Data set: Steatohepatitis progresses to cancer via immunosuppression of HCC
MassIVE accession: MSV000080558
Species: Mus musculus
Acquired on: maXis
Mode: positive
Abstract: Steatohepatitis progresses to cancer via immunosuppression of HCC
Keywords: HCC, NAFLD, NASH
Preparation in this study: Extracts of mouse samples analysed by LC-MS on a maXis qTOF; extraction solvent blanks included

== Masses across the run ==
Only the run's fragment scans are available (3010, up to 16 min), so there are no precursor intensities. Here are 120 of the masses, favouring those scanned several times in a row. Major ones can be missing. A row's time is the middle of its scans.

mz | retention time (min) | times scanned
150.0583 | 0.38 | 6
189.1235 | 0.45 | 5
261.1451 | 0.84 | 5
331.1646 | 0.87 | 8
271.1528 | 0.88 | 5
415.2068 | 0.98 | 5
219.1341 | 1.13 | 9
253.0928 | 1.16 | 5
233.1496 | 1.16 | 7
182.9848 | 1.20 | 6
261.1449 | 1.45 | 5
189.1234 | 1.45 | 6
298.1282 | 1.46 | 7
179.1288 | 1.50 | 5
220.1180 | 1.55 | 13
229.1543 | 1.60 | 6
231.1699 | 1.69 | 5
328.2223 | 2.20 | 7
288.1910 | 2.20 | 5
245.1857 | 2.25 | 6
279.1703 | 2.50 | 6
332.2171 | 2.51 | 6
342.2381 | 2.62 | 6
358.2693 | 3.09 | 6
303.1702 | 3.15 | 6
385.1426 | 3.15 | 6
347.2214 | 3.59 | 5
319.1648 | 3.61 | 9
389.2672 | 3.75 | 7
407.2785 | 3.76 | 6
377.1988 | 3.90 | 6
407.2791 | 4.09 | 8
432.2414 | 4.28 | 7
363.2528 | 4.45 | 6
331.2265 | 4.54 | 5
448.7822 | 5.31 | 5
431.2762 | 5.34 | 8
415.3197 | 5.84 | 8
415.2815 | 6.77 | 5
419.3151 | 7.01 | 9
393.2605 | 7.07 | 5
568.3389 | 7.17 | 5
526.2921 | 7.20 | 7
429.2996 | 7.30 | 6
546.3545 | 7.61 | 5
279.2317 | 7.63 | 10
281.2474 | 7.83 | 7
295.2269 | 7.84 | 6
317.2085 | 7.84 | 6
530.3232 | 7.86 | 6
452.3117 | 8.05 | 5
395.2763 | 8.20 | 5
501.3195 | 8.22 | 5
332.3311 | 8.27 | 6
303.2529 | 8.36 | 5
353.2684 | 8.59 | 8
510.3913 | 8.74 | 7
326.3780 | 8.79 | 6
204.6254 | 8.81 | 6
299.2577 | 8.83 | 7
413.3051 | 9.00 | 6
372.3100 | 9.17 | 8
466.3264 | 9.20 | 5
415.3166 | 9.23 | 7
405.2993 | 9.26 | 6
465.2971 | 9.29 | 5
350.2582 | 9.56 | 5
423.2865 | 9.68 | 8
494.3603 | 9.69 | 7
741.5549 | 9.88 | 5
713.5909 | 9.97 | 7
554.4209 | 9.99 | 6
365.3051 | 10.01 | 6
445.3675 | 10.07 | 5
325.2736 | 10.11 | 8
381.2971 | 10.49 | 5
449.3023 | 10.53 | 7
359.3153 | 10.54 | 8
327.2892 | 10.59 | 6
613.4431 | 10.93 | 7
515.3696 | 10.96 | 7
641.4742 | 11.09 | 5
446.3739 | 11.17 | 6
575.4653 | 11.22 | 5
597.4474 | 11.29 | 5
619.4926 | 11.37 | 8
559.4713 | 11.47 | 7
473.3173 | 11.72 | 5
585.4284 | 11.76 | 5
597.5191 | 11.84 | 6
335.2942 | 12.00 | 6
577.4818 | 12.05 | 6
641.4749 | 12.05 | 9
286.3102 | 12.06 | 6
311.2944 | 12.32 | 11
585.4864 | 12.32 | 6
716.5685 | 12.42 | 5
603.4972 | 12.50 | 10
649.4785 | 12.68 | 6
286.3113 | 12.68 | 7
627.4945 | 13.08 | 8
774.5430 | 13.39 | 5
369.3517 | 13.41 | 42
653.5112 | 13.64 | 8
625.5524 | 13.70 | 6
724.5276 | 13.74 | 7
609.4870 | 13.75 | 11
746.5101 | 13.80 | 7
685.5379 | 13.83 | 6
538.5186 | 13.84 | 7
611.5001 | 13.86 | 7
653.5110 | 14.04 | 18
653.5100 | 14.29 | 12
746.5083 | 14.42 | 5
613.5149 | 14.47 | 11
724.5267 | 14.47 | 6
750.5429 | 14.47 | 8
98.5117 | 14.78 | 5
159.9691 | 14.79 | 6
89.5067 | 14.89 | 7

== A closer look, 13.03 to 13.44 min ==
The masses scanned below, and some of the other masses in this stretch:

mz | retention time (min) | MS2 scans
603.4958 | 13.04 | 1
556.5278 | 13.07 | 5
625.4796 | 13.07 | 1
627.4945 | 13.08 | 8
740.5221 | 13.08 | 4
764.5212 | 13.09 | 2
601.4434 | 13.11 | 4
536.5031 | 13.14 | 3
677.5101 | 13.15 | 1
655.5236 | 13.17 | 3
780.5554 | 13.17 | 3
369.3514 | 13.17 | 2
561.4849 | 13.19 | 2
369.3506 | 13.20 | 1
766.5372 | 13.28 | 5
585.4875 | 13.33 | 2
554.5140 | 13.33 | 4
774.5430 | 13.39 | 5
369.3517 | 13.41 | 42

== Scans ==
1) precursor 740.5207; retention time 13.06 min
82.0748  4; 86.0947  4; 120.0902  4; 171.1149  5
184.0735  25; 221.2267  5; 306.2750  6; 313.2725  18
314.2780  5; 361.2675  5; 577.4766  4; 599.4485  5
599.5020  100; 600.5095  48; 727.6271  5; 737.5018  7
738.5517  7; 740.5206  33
Assigned ions: 600.5095 C35H71NO4P+, 599.5020 C39H67O4+, 313.2725 C19H37O3+, 221.2267 C16H29+, 184.0735 C5H15NO4P+. Ion formula C41H75NO8P+; adduct and structure open. Estimated probability 1.00. Likely class: Glycerophospholipids.

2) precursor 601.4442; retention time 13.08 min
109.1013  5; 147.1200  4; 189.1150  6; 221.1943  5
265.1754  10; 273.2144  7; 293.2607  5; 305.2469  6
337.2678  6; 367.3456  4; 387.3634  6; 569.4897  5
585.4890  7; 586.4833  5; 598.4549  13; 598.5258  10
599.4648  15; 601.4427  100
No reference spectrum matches. No confident formula. Small ions: 109.1013 C8H13+.

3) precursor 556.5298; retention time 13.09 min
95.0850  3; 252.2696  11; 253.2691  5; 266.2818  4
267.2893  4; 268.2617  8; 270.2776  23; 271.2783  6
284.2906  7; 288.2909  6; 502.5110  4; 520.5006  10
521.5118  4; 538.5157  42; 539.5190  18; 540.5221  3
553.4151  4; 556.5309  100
Ion formula C34H70NO4+; adduct and structure open. This scan alone may not settle the call.

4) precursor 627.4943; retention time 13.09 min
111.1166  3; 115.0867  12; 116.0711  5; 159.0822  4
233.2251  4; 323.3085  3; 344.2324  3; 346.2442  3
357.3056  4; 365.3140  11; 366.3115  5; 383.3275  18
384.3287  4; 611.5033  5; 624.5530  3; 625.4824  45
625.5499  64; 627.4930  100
Ion formula probably C38H68NaO5+. This scan alone may not settle the call.

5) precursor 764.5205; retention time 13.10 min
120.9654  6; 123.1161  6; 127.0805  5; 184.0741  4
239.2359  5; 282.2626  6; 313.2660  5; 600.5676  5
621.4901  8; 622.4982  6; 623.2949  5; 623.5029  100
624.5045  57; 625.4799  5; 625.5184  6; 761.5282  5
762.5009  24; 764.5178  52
Assigned product ions: 625.5184 C41H69O4+, 239.2359 C16H31O+, 123.1161 C9H15+. [M+H]+ of PE 38:6, C43H74NO8P (rule-based lipid annotation). Only the total of carbons and double bonds is known.

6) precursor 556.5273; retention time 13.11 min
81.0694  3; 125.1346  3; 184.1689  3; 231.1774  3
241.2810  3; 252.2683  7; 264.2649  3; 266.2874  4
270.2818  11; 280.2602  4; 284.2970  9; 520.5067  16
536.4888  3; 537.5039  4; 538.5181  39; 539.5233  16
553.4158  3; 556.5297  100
Tentatively the lipid Cer 34:0;O3 (C34H69NO4, [M+H]+). This scan alone may not settle the call. Estimated probability 0.69.

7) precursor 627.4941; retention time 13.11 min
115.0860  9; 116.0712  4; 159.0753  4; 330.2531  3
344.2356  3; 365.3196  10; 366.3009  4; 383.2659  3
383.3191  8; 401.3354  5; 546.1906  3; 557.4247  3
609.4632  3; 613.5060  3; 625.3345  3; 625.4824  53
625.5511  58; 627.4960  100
Ion formula probably C38H68NaO5+. This scan alone may not settle the call.

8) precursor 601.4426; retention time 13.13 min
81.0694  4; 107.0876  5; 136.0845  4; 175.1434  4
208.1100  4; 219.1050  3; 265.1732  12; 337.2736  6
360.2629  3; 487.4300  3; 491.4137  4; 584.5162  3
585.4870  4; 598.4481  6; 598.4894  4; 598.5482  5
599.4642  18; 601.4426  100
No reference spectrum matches. No confident formula. Small ions: 81.0694 C6H9+.

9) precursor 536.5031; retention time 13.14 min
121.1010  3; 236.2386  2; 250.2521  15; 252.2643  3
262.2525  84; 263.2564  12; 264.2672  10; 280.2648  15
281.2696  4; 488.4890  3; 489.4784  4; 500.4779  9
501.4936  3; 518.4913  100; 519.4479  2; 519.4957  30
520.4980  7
Ion C34H66NO3+, likely [M+H]+ of C34H65NO3; structure open. This scan alone may not settle the call. Estimated probability 0.74.

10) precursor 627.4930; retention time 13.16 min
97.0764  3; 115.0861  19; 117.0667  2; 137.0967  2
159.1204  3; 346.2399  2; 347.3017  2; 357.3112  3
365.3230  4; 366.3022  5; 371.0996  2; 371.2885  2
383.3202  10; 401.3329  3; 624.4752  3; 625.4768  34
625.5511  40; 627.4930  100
Ion formula probably C38H68NaO5+. This scan alone may not settle the call.

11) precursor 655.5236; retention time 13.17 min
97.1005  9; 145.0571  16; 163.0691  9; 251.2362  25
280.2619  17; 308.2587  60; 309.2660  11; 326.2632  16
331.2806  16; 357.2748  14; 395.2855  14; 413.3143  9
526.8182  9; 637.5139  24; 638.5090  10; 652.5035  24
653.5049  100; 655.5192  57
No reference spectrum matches. No confident formula. Precursor loses H2O to 637.5139. Small ions: 97.1005 C7H13+.

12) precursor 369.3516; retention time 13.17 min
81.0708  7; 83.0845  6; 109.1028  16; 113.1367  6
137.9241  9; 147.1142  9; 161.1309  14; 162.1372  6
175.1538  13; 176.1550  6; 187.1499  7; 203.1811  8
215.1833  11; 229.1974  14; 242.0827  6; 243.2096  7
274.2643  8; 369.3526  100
Peaks explained: 243.2096 C18H27+, 81.0708 C6H9+. Ion formula probably C27H45+.

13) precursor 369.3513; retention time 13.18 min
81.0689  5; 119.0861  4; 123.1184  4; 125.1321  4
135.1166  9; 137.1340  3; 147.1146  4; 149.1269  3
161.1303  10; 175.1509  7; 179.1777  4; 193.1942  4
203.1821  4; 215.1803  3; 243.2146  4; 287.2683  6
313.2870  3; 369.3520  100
Assigned ions: 193.1942 C14H25+, 135.1166 C10H15+, 125.1321 C9H17+, 119.0861 C9H11+, 81.0689 C6H9+. Ion formula C27H45+; adduct and structure open.

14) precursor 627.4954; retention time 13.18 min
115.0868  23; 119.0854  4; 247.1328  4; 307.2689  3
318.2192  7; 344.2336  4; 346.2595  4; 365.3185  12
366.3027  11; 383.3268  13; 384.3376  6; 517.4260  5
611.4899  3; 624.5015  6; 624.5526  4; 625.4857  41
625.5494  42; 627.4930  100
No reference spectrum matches. No confident formula. Small ions: 119.0854 C9H11+, 115.0868 C5H11N2O+.

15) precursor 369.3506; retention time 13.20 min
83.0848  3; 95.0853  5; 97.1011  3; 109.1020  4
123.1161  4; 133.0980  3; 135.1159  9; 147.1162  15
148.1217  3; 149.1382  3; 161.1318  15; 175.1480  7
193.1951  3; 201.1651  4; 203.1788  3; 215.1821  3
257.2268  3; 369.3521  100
Fragments: 161.1318 C12H17+, 147.1162 C11H15+. [M+H-H2O]+ of C27H46O; best candidate, uncertain: Cholesterol, CC(C)CCCC(C)C1CCC2C3CC=C4CC(O)CCC4(C)C3CCC12C. Estimated probability 0.58.
Chance of each structure for C27H46O [M+H-H2O]+:
  Cholesterol, CC(C)CCCC(C)C1CCC2C3CC=C4CC(O)CCC4(C)C3CCC12C 0.58
  none of these 0.42

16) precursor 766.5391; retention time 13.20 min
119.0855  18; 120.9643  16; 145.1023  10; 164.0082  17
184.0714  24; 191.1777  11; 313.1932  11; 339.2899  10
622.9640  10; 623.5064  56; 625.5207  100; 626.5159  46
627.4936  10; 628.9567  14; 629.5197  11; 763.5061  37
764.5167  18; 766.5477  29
Peaks explained: 626.5159 C40H68NO4+, 625.5207 C41H69O4+, 119.0855 C9H11+. Ion formula probably C43H77NO8P+.

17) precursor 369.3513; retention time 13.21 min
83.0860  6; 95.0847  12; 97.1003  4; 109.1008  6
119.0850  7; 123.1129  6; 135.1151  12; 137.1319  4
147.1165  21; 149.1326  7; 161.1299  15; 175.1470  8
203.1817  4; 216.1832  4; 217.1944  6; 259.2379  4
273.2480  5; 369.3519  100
Fragment formulas: 175.1470 C13H19+, 149.1326 C11H17+, 147.1165 C11H15+, 119.0850 C9H11+, 95.0847 C7H11+, 83.0860 C6H11+. Ion formula C27H45+; adduct and structure open.

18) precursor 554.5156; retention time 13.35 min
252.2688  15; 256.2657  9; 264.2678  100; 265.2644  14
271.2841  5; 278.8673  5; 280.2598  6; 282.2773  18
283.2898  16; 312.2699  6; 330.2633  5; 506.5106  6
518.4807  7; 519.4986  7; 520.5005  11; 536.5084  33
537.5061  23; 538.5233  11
Assigned product ions: 264.2678 C18H34N+, 252.2688 C17H34N+. Probably Cer 34:1;O3, C34H67NO4, as [M+H]+.

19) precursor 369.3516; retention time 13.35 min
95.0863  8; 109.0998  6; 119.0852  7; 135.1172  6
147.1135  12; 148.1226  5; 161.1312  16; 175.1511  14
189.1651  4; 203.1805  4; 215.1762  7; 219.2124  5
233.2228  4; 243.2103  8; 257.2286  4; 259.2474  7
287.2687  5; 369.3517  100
Ion formula C27H45+; adduct and structure open. This scan alone may not settle the call.

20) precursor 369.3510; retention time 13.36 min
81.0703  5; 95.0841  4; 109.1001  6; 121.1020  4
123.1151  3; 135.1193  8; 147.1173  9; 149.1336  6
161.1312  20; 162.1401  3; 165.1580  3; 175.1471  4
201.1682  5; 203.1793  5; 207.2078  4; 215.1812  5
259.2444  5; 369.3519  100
Fragment formulas: 203.1793 C15H23+, 147.1173 C11H15+, 109.1001 C8H13+, 81.0703 C6H9+. Ion formula C27H45+; adduct and structure open.

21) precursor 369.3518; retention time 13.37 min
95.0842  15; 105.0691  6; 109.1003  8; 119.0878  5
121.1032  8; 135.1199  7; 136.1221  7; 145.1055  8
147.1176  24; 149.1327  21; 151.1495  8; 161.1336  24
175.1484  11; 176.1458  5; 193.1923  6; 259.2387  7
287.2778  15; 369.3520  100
Fragment formulas: 175.1484 C13H19+, 149.1327 C11H17+, 147.1176 C11H15+, 109.1003 C8H13+. Ion formula C27H45+; adduct and structure open.

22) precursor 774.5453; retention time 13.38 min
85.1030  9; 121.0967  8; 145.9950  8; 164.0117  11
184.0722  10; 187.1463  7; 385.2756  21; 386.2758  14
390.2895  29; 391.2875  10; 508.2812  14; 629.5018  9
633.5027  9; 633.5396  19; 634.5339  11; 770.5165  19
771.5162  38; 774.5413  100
Ion formula probably C45H77NO7P+. This scan alone may not settle the call.

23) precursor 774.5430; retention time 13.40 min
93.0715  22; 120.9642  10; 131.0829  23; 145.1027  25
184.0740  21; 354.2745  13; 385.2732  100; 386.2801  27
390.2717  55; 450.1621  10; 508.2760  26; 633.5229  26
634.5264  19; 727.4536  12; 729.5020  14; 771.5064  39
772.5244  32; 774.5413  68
Fragment formulas: 386.2801 C21H41NO3P+, 385.2732 C25H37O3+, 184.0740 C5H15NO4P+. Ion formula C45H77NO7P+; adduct and structure open.

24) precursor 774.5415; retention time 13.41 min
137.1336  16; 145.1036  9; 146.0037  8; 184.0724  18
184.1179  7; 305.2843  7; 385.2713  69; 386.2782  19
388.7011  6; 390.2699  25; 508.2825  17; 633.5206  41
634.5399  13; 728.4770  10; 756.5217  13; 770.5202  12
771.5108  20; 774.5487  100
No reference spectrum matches. No confident formula. Precursor loses C2H8NO4P to 633.5206.

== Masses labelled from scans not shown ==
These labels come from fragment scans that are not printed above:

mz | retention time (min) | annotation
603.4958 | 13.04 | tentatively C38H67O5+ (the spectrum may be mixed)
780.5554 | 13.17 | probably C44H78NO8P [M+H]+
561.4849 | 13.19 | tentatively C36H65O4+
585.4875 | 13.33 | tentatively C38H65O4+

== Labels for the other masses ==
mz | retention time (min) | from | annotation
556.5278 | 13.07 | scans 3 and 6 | tentatively Cer 34:0;O3, C34H69NO4 [M+H]+
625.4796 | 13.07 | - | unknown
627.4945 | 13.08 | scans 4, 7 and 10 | tentatively C38H68NaO5+
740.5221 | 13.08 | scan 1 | C41H75NO8P+
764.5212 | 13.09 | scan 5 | PE 38:6, C43H74NO8P [M+H]+
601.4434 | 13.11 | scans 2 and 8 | unknown
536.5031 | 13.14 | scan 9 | probably C34H65NO3 [M+H]+
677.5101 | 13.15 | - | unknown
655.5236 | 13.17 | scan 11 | unknown
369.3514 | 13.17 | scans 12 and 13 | tentatively C27H45+
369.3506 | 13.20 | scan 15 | tentatively Cholesterol, C27H46O [M+H-H2O]+
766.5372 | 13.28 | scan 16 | tentatively C43H77NO8P+
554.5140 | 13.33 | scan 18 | likely Cer 34:1;O3, C34H67NO4 [M+H]+
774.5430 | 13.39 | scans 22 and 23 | tentatively C45H77NO7P+
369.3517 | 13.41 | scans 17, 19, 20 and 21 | probably C27H45+